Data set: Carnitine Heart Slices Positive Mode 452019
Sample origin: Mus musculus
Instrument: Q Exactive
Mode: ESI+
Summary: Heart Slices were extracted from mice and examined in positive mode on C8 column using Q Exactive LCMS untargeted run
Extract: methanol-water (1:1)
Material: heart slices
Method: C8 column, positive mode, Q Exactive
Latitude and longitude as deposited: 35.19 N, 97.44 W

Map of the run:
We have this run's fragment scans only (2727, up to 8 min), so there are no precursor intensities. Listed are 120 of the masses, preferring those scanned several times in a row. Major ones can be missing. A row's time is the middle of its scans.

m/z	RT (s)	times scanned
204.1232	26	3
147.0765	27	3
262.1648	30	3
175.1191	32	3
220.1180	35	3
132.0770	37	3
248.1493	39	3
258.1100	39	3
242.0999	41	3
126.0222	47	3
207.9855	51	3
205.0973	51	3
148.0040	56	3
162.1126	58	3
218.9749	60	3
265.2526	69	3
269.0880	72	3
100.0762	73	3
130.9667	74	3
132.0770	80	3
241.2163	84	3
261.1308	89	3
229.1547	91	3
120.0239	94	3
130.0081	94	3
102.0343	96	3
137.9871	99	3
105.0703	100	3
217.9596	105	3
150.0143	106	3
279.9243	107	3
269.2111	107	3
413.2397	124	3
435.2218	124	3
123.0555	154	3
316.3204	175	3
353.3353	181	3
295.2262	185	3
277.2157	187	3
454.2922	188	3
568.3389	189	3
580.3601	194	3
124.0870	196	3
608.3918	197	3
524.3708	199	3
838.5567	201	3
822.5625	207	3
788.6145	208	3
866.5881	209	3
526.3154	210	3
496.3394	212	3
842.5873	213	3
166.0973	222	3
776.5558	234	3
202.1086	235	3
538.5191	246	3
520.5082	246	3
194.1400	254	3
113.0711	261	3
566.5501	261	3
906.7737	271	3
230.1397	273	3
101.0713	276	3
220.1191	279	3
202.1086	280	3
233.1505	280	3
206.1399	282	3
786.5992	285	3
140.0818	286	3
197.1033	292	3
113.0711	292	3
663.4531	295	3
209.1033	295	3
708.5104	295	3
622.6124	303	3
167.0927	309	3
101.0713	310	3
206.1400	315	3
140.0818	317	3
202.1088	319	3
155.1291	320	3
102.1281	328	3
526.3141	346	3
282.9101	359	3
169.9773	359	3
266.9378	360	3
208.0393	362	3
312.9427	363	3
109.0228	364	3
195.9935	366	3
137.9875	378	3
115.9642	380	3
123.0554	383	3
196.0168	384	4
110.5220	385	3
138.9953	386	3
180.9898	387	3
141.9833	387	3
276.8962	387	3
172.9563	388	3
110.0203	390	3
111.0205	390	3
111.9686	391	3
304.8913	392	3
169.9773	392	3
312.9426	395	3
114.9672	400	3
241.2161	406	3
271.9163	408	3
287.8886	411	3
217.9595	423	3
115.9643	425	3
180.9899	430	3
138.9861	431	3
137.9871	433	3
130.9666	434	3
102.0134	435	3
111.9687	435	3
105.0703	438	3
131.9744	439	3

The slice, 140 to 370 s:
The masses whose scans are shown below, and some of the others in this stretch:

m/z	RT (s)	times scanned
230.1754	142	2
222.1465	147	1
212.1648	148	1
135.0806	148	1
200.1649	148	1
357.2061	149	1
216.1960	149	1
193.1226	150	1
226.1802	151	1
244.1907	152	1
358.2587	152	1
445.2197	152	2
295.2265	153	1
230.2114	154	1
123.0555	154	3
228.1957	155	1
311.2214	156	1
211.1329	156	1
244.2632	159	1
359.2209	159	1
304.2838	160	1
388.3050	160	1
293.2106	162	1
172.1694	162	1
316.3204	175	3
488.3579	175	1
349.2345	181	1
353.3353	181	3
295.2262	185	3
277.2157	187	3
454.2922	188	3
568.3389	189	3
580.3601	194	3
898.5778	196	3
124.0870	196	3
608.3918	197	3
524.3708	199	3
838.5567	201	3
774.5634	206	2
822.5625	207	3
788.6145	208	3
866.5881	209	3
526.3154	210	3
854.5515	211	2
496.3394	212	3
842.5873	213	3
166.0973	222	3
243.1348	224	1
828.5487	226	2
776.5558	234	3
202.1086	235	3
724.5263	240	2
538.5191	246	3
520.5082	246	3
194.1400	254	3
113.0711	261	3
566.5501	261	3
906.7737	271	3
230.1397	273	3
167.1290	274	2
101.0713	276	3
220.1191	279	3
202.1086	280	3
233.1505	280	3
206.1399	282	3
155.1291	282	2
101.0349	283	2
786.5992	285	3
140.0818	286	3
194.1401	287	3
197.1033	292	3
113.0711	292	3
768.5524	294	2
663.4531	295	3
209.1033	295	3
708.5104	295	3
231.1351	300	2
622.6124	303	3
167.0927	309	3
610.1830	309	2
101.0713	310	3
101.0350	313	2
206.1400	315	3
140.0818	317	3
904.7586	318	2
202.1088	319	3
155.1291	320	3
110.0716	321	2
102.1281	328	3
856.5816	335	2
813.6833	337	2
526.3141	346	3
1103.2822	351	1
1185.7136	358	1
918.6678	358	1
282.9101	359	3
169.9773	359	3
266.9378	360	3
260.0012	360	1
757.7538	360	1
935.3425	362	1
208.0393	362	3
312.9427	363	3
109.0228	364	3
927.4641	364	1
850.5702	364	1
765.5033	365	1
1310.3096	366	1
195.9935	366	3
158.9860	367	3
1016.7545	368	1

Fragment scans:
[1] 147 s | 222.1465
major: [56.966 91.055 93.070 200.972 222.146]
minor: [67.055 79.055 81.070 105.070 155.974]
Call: Ion formula C11H21NNaO2+; adduct and structure open. This ion alone may not settle the call. Estimated probability 0.94.
Peak assignments: 67.055 = C5H7+ (C6H14NNaO2 lost) | 79.055 = C6H7+ | 81.070 = C6H9+ (C5H12NNaO2 lost) | 91.055 = C7H7+ | 93.070 = C7H9+ | 105.070 = C8H9+ | 222.146 = C11H21NNaO2+ (precursor)

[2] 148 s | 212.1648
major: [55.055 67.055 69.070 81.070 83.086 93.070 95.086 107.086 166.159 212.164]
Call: Ion formula C12H22NO2+; adduct and structure open. Estimated probability 0.98.
Peak assignments: 55.055 = C4H7+ (C8H15NO2 lost) | 67.055 = C5H7+ (C7H15NO2 lost) | 69.070 = C5H9+ (C7H13NO2 lost) | 81.070 = C6H9+ (C6H13NO2 lost) | 83.086 = C6H11+ (C6H11NO2 lost) | 93.070 = C7H9+ (C5H13NO2 lost) | 95.086 = C7H11+ (C5H11NO2 lost) | 107.086 = C8H11+ (C4H11NO2 lost) | 166.159 = C11H20N+ (CH2O2 lost) | 212.164 = C12H22NO2+ (precursor)

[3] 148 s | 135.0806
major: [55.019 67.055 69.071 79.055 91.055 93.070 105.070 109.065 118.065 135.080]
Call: Ion formula C9H11O+; adduct and structure open. Estimated probability 0.99.
Peak assignments: 55.019 = C3H3O+ (C6H8 lost) | 67.055 = C5H7+ (C4H4O lost) | 69.071 = C5H9+ (C4H2O lost) | 79.055 = C6H7+ (C3H4O lost) | 91.055 = C7H7+ (C2H4O lost) | 93.070 = C7H9+ (C2H2O lost) | 105.070 = C8H9+ (CH2O lost) | 109.065 = C7H9O+ (C2H2 lost) | 135.080 = C9H11O+ (precursor)

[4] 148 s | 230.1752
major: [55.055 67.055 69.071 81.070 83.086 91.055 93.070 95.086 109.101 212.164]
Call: Ion formula C12H24NO3+; adduct and structure open. Estimated probability 0.99.
Peak assignments: 55.055 = C4H7+ (C8H17NO3 lost) | 67.055 = C5H7+ (C7H17NO3 lost) | 69.071 = C5H9+ (C7H15NO3 lost) | 81.070 = C6H9+ (C6H15NO3 lost) | 83.086 = C6H11+ (C6H13NO3 lost) | 91.055 = C7H7+ | 93.070 = C7H9+ | 95.086 = C7H11+ (C5H13NO3 lost) | 109.101 = C8H13+ (C4H11NO3 lost) | 212.164 = C12H22NO2+ (H2O lost)

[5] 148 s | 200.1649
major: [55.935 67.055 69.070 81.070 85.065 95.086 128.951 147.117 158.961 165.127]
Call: Ion formula C11H22NO2+; adduct and structure open. Estimated probability 0.96.
Peak assignments: 67.055 = C5H7+ (C6H15NO2 lost) | 69.070 = C5H9+ (C6H13NO2 lost) | 81.070 = C6H9+ (C5H13NO2 lost) | 85.065 = C5H9O+ (C6H13NO lost) | 95.086 = C7H11+ (C4H11NO2 lost) | 147.117 = C11H15+ (2 H2O + NH3 lost) | 165.127 = C11H17O+ (H2O + NH3 lost)

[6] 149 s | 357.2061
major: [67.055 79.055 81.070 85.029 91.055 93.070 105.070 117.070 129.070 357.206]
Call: Precursor ion composition C22H29O4+; no structure assigned.
Peak assignments: 67.055 = C5H7+ | 79.055 = C6H7+ | 81.070 = C6H9+ | 85.029 = C4H5O2+ | 91.055 = C7H7+ | 93.070 = C7H9+ | 105.070 = C8H9+ | 117.070 = C9H9+ | 129.070 = C10H9+ | 357.206 = C22H29O4+ (precursor)

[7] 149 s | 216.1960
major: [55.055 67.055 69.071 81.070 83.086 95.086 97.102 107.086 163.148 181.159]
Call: Ion formula C12H26NO2+; adduct and structure open. Estimated probability 1.00.
Peak assignments: 55.055 = C4H7+ (C8H19NO2 lost) | 67.055 = C5H7+ | 69.071 = C5H9+ (C7H17NO2 lost) | 81.070 = C6H9+ | 83.086 = C6H11+ (C6H15NO2 lost) | 95.086 = C7H11+ | 97.102 = C7H13+ (C5H13NO2 lost) | 107.086 = C8H11+ | 163.148 = C12H19+ (2 H2O + NH3 lost) | 181.159 = C12H21O+ (H2O + NH3 lost)

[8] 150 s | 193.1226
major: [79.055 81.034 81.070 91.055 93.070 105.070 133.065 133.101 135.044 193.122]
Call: Ion formula C12H17O2+; adduct and structure open. Estimated probability 0.92.
Peak assignments: 79.055 = C6H7+ (C6H10O2 lost) | 81.034 = C5H5O+ (C7H12O lost) | 81.070 = C6H9+ (C6H8O2 lost) | 91.055 = C7H7+ (C5H10O2 lost) | 93.070 = C7H9+ (C5H8O2 lost) | 105.070 = C8H9+ (C4H8O2 lost) | 133.065 = C9H9O+ (C3H8O lost) | 133.101 = C10H13+ (C2H4O2 lost) | 135.044 = C8H7O2+ (C4H10 lost) | 193.122 = C12H17O2+ (precursor)

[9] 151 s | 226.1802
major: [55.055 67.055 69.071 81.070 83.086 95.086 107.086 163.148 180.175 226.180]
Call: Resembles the [M+H-H2O]+ spectrum of FA 13:1;O2 (m/z 227.1642); the precursor differs by +HN -O. (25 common, 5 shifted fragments) Ion formula C13H24NO2+. Probably O replaced by NH (such as acid to amide); the site is not known. The link is tentative.
Peak assignments: 55.055 = C4H7+ (C9H17NO2 lost) | 67.055 = C5H7+ (C8H17NO2 lost) | 69.071 = C5H9+ (C8H15NO2 lost) | 81.070 = C6H9+ (C7H15NO2 lost) | 83.086 = C6H11+ (C7H13NO2 lost) | 95.086 = C7H11+ (C6H13NO2 lost) | 107.086 = C8H11+ (C5H13NO2 lost) | 163.148 = C12H19+ (CH5NO2 lost) | 180.175 = C12H22N+ (CH2O2 lost) | 226.180 = C13H24NO2+ (precursor)

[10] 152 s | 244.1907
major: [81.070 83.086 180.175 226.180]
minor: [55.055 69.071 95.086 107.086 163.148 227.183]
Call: C13H26NO3+; most likely C13H25NO3 as [M+H]+. No structure assigned. Estimated probability 0.97.
Peak assignments: 55.055 = C4H7+ (C9H19NO3 lost) | 69.071 = C5H9+ (C8H17NO3 lost) | 81.070 = C6H9+ (C7H17NO3 lost) | 83.086 = C6H11+ (C7H15NO3 lost) | 95.086 = C7H11+ (C6H15NO3 lost) | 107.086 = C8H11+ | 163.148 = C12H19+ | 180.175 = C12H22N+ (CH2O2 + H2O lost) | 226.180 = C13H24NO2+ (H2O lost)
Candidates for C13H25NO3 [M+H]+, with the chance of each: 13-amino-13-oxotridecanoic acid, NC(=O)CCCCCCCCCCCC(=O)O (in silico), p=21% | not listed, p=79%

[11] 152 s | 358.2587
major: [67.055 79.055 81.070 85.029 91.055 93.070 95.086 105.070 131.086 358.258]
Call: [M+H]+ of CAR 12:1;O, C19H35NO5 (rule-based lipid annotation).
Peak assignments: 67.055 = C5H7+ | 79.055 = C6H7+ | 81.070 = C6H9+ | 85.029 = C4H5O2+ | 91.055 = C7H7+ | 93.070 = C7H9+ | 95.086 = C7H11+ | 105.070 = C8H9+ | 131.086 = C10H11+ | 358.258 = C19H36NO5+ (precursor)

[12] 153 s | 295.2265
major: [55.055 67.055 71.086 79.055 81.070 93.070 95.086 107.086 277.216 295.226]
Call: Ion formula C18H31O3+; adduct and structure open. Estimated probability 1.00.
Peak assignments: 55.055 = C4H7+ | 67.055 = C5H7+ | 71.086 = C5H11+ | 79.055 = C6H7+ | 81.070 = C6H9+ | 93.070 = C7H9+ | 95.086 = C7H11+ | 107.086 = C8H11+ (C10H20O3 lost) | 277.216 = C18H29O2+ (H2O lost) | 295.226 = C18H31O3+ (precursor)

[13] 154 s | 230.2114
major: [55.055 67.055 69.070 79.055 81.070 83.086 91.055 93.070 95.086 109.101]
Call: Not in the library, but it fragments like Amafolone (CC12CCC3C(CCC4CC(N)C(O)CC43C)C1CCC2=O) offset by -76.0313 = -C6H4. (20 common, 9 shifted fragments) Formula C13H27NO2, [M+H]+. The formula is firmer than the structure.
Peak assignments: 55.055 = C4H7+ (C9H21NO2 lost) | 67.055 = C5H7+ | 69.070 = C5H9+ (C8H19NO2 lost) | 79.055 = C6H7+ | 81.070 = C6H9+ | 83.086 = C6H11+ (C7H17NO2 lost) | 91.055 = C7H7+ | 93.070 = C7H9+ | 95.086 = C7H11+ | 109.101 = C8H13+

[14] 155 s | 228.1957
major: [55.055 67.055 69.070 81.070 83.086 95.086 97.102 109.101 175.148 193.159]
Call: Ion formula C13H26NO2+; adduct and structure open. Estimated probability 1.00.
Peak assignments: 55.055 = C4H7+ (C9H19NO2 lost) | 67.055 = C5H7+ (C8H19NO2 lost) | 69.070 = C5H9+ (C8H17NO2 lost) | 81.070 = C6H9+ (C7H17NO2 lost) | 83.086 = C6H11+ (C7H15NO2 lost) | 95.086 = C7H11+ (C6H15NO2 lost) | 97.102 = C7H13+ (C6H13NO2 lost) | 109.101 = C8H13+ (C5H13NO2 lost) | 175.148 = C13H19+ (2 H2O + NH3 lost) | 193.159 = C13H21O+ (H2O + NH3 lost)

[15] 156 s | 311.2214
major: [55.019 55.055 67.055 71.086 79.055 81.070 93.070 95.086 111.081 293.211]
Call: Ion formula C18H31O4+; adduct and structure open. Estimated probability 1.00.
Peak assignments: 55.019 = C3H3O+ | 55.055 = C4H7+ | 67.055 = C5H7+ | 71.086 = C5H11+ | 79.055 = C6H7+ | 81.070 = C6H9+ | 93.070 = C7H9+ | 95.086 = C7H11+ | 111.081 = C7H11O+ | 293.211 = C18H29O3+ (H2O lost)

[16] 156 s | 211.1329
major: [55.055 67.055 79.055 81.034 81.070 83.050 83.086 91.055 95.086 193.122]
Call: Ion formula C12H19O3+; adduct and structure open. Estimated probability 1.00.
Peak assignments: 55.055 = C4H7+ (C8H12O3 lost) | 67.055 = C5H7+ (C7H12O3 lost) | 79.055 = C6H7+ (C6H12O3 lost) | 81.034 = C5H5O+ (C7H14O2 lost) | 81.070 = C6H9+ (C6H10O3 lost) | 83.050 = C5H7O+ (C7H12O2 lost) | 83.086 = C6H11+ (C6H8O3 lost) | 91.055 = C7H7+ (C5H12O3 lost) | 95.086 = C7H11+ (C5H8O3 lost) | 193.122 = C12H17O2+ (H2O lost)
Candidates for C12H18O3 [M+H]+, with the chance of each: 2-furan-octanoic acid, O=C(O)CCCCCCCc1ccco1, p=26% | not listed, p=74%

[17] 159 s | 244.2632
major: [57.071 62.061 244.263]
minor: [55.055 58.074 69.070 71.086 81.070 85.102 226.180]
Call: Ion formula C15H34NO+; adduct and structure open. Estimated probability 1.00.
Peak assignments: 57.071 = C4H9+ (C11H25NO lost) | 62.061 = C2H8NO+ (C13H26 lost) | 71.086 = C5H11+ (C10H23NO lost) | 85.102 = C6H13+ (C9H21NO lost) | 244.263 = C15H34NO+ (precursor)

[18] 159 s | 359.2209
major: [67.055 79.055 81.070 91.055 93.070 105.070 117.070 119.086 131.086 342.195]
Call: Ion formula C22H31O4+; adduct and structure open. Estimated probability 1.00.
Peak assignments: 67.055 = C5H7+ | 79.055 = C6H7+ | 81.070 = C6H9+ | 91.055 = C7H7+ | 93.070 = C7H9+ | 105.070 = C8H9+ | 117.070 = C9H9+ | 119.086 = C9H11+ | 131.086 = C10H11+

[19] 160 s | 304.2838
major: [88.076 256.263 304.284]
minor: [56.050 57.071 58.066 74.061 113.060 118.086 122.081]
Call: Ion formula C17H38NO3+; adduct and structure open. Estimated probability 0.98.
Peak assignments: 56.050 = C3H6N+ | 57.071 = C4H9+ | 58.066 = C3H8N+ | 74.061 = C3H8NO+ | 88.076 = C4H10NO+ | 113.060 = C6H9O2+ | 118.086 = C5H12NO2+ (C12H26O lost) | 122.081 = C4H12NO3+ (C13H26 lost) | 304.284 = C17H38NO3+ (precursor)
Candidates for C17H37NO3 [M+H]+, with the chance of each: N,N-bis(2-hydroxyethyl)tridecan-1-amine oxide, CCCCCCCCCCCCC[N+]([O-])(CCO)CCO, p=55% | not listed, p=45%

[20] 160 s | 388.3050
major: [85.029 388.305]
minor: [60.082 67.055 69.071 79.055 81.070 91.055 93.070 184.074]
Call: [M+H]+ of CAR 14:0;O, C21H41NO5 (rule-based lipid annotation). The places of the oxygens and of any double bond are not determined.
Peak assignments: 60.082 = C3H10N+ | 67.055 = C5H7+ | 69.071 = C5H9+ | 79.055 = C6H7+ | 81.070 = C6H9+ | 85.029 = C4H5O2+ | 91.055 = C7H7+ | 93.070 = C7H9+ | 388.305 = C21H42NO5+ (precursor)

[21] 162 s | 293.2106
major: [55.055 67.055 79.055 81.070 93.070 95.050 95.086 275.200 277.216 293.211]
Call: Ion formula C18H29O3+; adduct and structure open. Estimated probability 1.00.
Peak assignments: 55.055 = C4H7+ | 67.055 = C5H7+ | 79.055 = C6H7+ | 81.070 = C6H9+ | 93.070 = C7H9+ | 95.050 = C6H7O+ (C12H22O2 lost) | 95.086 = C7H11+ (C11H18O3 lost) | 293.211 = C18H29O3+ (precursor)

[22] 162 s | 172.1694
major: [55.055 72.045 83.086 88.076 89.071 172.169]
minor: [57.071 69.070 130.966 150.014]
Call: C10H22NO+; most likely C10H21NO as [M+H]+. No structure assigned. Estimated probability 0.91.
Peak assignments: 55.055 = C4H7+ (C6H15NO lost) | 57.071 = C4H9+ (C6H13NO lost) | 69.070 = C5H9+ (C5H13NO lost) | 72.045 = C3H6NO+ (C7H16 lost) | 83.086 = C6H11+ (C4H11NO lost) | 88.076 = C4H10NO+ (C6H12 lost) | 172.169 = C10H22NO+ (precursor)
Candidates for C10H21NO [M+H]+, with the chance of each: Decanamide, CCCCCCCCCC(N)=O, p=13% | not listed, p=87%

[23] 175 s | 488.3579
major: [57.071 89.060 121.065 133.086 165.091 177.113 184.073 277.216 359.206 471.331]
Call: Precursor ion composition C26H50NO7+; no structure assigned.
Peak assignments: 57.071 = C4H9+ | 121.065 = C8H9O+ | 165.091 = C10H13O2+ | 359.206 = C18H31O7+ (C8H19N lost) | 471.331 = C26H47O7+ (NH3 lost)

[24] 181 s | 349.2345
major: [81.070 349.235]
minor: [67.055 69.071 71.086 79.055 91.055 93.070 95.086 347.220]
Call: Fragments with one fitting formula: 95.086 C7H11+, 93.070 C7H9+, 91.055 C7H7+, 81.070 C6H9+, 79.055 C6H7+, 71.086 C5H11+, 69.071 C5H9+, 67.055 C5H7+. Often a marker: 91.055 (benzyl or tropylium); isomers are possible. Formula: undetermined. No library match.

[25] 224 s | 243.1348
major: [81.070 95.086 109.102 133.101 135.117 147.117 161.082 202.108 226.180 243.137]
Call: Tentative composition C12H15N6+. This ion alone may not settle the call. Estimated probability 0.68.
Peak assignments: 81.070 = C6H9+ (C6H6N6 lost) | 95.086 = C7H11+ (C5H4N6 lost) | 109.102 = C8H13+ (C4H2N6 lost) | 161.082 = C8H9N4+ (C4H6N2 lost) | 243.137 = C12H15N6+ (precursor)

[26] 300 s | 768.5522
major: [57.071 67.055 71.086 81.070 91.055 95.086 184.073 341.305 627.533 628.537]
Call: Ion formula C43H79NO8P+; adduct and structure open. Estimated probability 0.99.
Peak assignments: 57.071 = C4H9+ | 67.055 = C5H7+ | 71.086 = C5H11+ | 81.070 = C6H9+ | 91.055 = C7H7+ | 95.086 = C7H11+ | 184.073 = C5H15NO4P+ | 341.305 = C21H41O3+

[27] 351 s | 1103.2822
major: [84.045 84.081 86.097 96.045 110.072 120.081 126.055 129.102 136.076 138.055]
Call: Fragments with one fitting formula: 126.055 C6H8NO2+, 120.081 C8H10N+, 110.072 C5H8N3+, 96.045 C5H6NO+, 86.097 C5H12N+, 84.081 C5H10N+, 84.045 C4H6NO+. Often a marker: 120.081 (phenylalanine immonium), 110.072 (histidine immonium), 84.081 (lysine or pipecolate immonium); isomers are possible. Formula: undetermined. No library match.

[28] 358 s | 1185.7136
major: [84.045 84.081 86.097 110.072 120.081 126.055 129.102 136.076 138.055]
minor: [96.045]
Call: Fragments with one fitting formula: 120.081 C8H10N+, 110.072 C5H8N3+, 96.045 C5H6NO+, 86.097 C5H12N+, 84.081 C5H10N+, 84.045 C4H6NO+. Often a marker: 120.081 (phenylalanine immonium), 110.072 (histidine immonium), 86.097 (leucine or isoleucine immonium); isomers are possible. Formula: undetermined. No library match.

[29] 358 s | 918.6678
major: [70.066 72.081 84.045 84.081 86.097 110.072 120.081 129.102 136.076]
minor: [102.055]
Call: Fragments with one fitting formula: 120.081 C8H10N+, 110.072 C5H8N3+, 102.055 C4H8NO2+, 86.097 C5H12N+, 84.081 C5H10N+, 84.045 C4H6NO+, 72.081 C4H10N+, 70.066 C4H8N+. Often a marker: 120.081 (phenylalanine immonium), 110.072 (histidine immonium), 84.081 (lysine or pipecolate immonium); isomers are possible. Formula: undetermined. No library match.

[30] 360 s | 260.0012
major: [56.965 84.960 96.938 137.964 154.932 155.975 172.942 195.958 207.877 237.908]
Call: Likely inorganic or metal-containing ion. Estimated probability 0.80.

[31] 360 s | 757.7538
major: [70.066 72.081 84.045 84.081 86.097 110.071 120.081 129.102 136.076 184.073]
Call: Candidate ion formulas, none certain: C50H97N2O2+ 0.71. Assuming C50H97N2O2+: assigned ions: 136.076 C8H10NO+, 129.102 C6H13N2O+, 120.081 C8H10N+, 86.097 C5H12N+, 84.081 C5H10N+, 84.045 C4H6NO+, 72.081 C4H10N+, 70.066 C4H8N+. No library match.

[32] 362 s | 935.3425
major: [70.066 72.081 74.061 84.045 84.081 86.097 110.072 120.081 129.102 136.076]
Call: Fragments with one fitting formula: 120.081 C8H10N+, 110.072 C5H8N3+, 86.097 C5H12N+, 84.081 C5H10N+, 84.045 C4H6NO+, 74.061 C3H8NO+, 72.081 C4H10N+, 70.066 C4H8N+. Often a marker: 120.081 (phenylalanine immonium), 110.072 (histidine immonium), 86.097 (leucine or isoleucine immonium); isomers are possible. Formula: undetermined. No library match.

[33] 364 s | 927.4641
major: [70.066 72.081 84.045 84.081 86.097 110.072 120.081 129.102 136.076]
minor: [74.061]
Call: Fragments with one fitting formula: 120.081 C8H10N+, 110.072 C5H8N3+, 86.097 C5H12N+, 84.081 C5H10N+, 84.045 C4H6NO+, 74.061 C3H8NO+, 72.081 C4H10N+, 70.066 C4H8N+. Often a marker: 120.081 (phenylalanine immonium), 110.072 (histidine immonium), 86.097 (leucine or isoleucine immonium); isomers are possible. Formula: undetermined. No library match.

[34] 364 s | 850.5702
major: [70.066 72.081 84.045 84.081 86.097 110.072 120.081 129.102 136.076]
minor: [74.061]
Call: Fragments with one fitting formula: 120.081 C8H10N+, 110.072 C5H8N3+, 86.097 C5H12N+, 84.081 C5H10N+, 84.045 C4H6NO+, 74.061 C3H8NO+, 72.081 C4H10N+, 70.066 C4H8N+. Often a marker: 120.081 (phenylalanine immonium), 110.072 (histidine immonium), 84.081 (lysine or pipecolate immonium); isomers are possible. Formula: undetermined. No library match.

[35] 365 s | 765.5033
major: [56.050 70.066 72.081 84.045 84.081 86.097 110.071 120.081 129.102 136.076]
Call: Fragments with one fitting formula: 120.081 C8H10N+, 110.071 C5H8N3+, 86.097 C5H12N+, 84.081 C5H10N+, 84.045 C4H6NO+, 72.081 C4H10N+, 70.066 C4H8N+, 56.050 C3H6N+. Often a marker: 120.081 (phenylalanine immonium), 110.071 (histidine immonium), 86.097 (leucine or isoleucine immonium); isomers are possible. Formula: undetermined. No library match.

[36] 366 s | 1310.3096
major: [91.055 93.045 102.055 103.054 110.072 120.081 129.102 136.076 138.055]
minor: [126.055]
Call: Fragments with one fitting formula: 126.055 C6H8NO2+, 120.081 C8H10N+, 110.072 C5H8N3+, 103.054 C8H7+, 102.055 C4H8NO2+, 93.045 C5H5N2+, 91.055 C7H7+. Often a marker: 120.081 (phenylalanine immonium), 110.072 (histidine immonium), 91.055 (benzyl or tropylium); isomers are possible. Formula: undetermined. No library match.

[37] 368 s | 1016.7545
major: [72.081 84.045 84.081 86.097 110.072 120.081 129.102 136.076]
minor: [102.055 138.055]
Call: Fragments with one fitting formula: 120.081 C8H10N+, 110.072 C5H8N3+, 102.055 C4H8NO2+, 86.097 C5H12N+, 84.081 C5H10N+, 84.045 C4H6NO+, 72.081 C4H10N+. Often a marker: 120.081 (phenylalanine immonium), 110.072 (histidine immonium), 86.097 (leucine or isoleucine immonium); isomers are possible. Formula: undetermined. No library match.

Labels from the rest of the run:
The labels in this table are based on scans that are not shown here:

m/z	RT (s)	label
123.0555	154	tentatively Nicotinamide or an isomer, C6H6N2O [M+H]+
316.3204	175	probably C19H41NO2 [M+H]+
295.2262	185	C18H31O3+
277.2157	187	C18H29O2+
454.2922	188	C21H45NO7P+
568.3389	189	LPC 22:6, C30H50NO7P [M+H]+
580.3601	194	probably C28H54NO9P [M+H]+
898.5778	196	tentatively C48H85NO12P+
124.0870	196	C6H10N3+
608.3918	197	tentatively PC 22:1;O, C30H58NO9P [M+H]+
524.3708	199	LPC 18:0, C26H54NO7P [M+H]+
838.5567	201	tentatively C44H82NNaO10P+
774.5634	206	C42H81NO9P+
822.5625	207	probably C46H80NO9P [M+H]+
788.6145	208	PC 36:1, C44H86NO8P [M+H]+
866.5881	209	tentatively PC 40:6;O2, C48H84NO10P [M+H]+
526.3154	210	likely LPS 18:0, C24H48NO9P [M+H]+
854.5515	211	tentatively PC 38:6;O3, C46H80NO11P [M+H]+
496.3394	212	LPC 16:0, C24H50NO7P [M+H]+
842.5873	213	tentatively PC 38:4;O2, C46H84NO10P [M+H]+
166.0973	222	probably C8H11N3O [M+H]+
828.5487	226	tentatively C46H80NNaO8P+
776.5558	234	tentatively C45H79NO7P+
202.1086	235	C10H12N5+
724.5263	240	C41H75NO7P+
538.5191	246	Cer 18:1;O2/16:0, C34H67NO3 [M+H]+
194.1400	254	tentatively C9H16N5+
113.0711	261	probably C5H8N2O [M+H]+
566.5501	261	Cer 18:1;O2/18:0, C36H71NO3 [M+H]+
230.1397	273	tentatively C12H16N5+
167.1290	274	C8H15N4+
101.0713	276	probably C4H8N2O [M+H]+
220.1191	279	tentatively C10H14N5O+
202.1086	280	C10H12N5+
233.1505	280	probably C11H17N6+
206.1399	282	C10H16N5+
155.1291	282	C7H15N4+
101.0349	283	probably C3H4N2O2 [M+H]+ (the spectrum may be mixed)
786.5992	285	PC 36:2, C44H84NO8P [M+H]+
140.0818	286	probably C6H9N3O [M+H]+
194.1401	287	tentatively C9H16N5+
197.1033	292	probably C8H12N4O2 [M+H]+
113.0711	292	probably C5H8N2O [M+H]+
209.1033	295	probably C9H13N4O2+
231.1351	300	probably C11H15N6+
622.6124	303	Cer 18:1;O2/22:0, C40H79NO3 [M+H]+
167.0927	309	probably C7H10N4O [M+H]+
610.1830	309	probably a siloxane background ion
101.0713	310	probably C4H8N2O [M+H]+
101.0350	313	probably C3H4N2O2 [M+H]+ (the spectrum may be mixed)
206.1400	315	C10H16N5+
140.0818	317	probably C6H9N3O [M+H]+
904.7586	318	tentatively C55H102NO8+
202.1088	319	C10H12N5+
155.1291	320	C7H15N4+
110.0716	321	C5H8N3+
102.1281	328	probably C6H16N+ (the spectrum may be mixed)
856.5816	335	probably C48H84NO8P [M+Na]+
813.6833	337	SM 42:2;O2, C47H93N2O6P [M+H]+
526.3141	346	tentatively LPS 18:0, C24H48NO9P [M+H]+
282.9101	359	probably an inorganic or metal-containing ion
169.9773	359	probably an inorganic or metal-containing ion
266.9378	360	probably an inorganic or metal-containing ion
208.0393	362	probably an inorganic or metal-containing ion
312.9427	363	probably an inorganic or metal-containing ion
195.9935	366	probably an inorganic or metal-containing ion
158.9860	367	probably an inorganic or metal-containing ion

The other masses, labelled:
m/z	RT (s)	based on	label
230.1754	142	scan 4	C12H24NO3+
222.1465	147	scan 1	probably C11H21NNaO2+
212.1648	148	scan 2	C12H22NO2+
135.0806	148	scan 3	C9H11O+
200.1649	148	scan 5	C11H22NO2+
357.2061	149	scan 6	C22H29O4+
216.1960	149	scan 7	C12H26NO2+
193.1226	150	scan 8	C12H17O2+
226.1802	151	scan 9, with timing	probably [M+H-H2O]+ of the molecule that gives 244.1907 (C13H25NO3)
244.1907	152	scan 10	probably C13H25NO3 [M+H]+
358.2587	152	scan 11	CAR 12:1;O, C19H35NO5 [M+H]+
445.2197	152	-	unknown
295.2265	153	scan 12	C18H31O3+
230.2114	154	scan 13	probably C13H27NO2 [M+H]+
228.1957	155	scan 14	C13H26NO2+
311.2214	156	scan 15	C18H31O4+
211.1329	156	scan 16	C12H19O3+
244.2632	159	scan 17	C15H34NO+
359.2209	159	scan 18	C22H31O4+
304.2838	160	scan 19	C17H38NO3+
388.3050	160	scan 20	CAR 14:0;O, C21H41NO5 [M+H]+
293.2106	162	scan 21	C18H29O3+
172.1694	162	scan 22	probably C10H21NO [M+H]+
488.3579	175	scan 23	C26H50NO7+, in a PEG-type series, so probably a contaminant
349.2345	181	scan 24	unknown
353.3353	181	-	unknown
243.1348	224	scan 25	tentatively C12H15N6+
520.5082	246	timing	probably [M+H-H2O]+ of the molecule that gives 538.5191 (Cer 18:1;O2/16:0)
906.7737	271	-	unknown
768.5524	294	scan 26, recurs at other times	C43H79NO8P+ (perhaps background, or a peak's tail)
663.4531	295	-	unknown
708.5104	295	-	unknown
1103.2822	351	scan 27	unknown
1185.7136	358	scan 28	unknown
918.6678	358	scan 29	unknown
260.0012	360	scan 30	probably an inorganic or metal-containing ion
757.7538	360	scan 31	unknown
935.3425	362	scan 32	unknown
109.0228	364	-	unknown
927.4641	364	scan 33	unknown
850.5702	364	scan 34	unknown
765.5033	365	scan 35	unknown
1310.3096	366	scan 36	unknown
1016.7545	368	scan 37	unknown

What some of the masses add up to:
- At 152 s, 2 masses probably come from one molecule, C13H25NO3: 244.1907 [M+H]+ and 226.1802 [M+H-H2O]+.
- At 246 s, 2 masses probably come from one molecule, Cer 18:1;O2/16:0 (C34H67NO3): 538.5191 [M+H]+ and 520.5082 [M+H-H2O]+.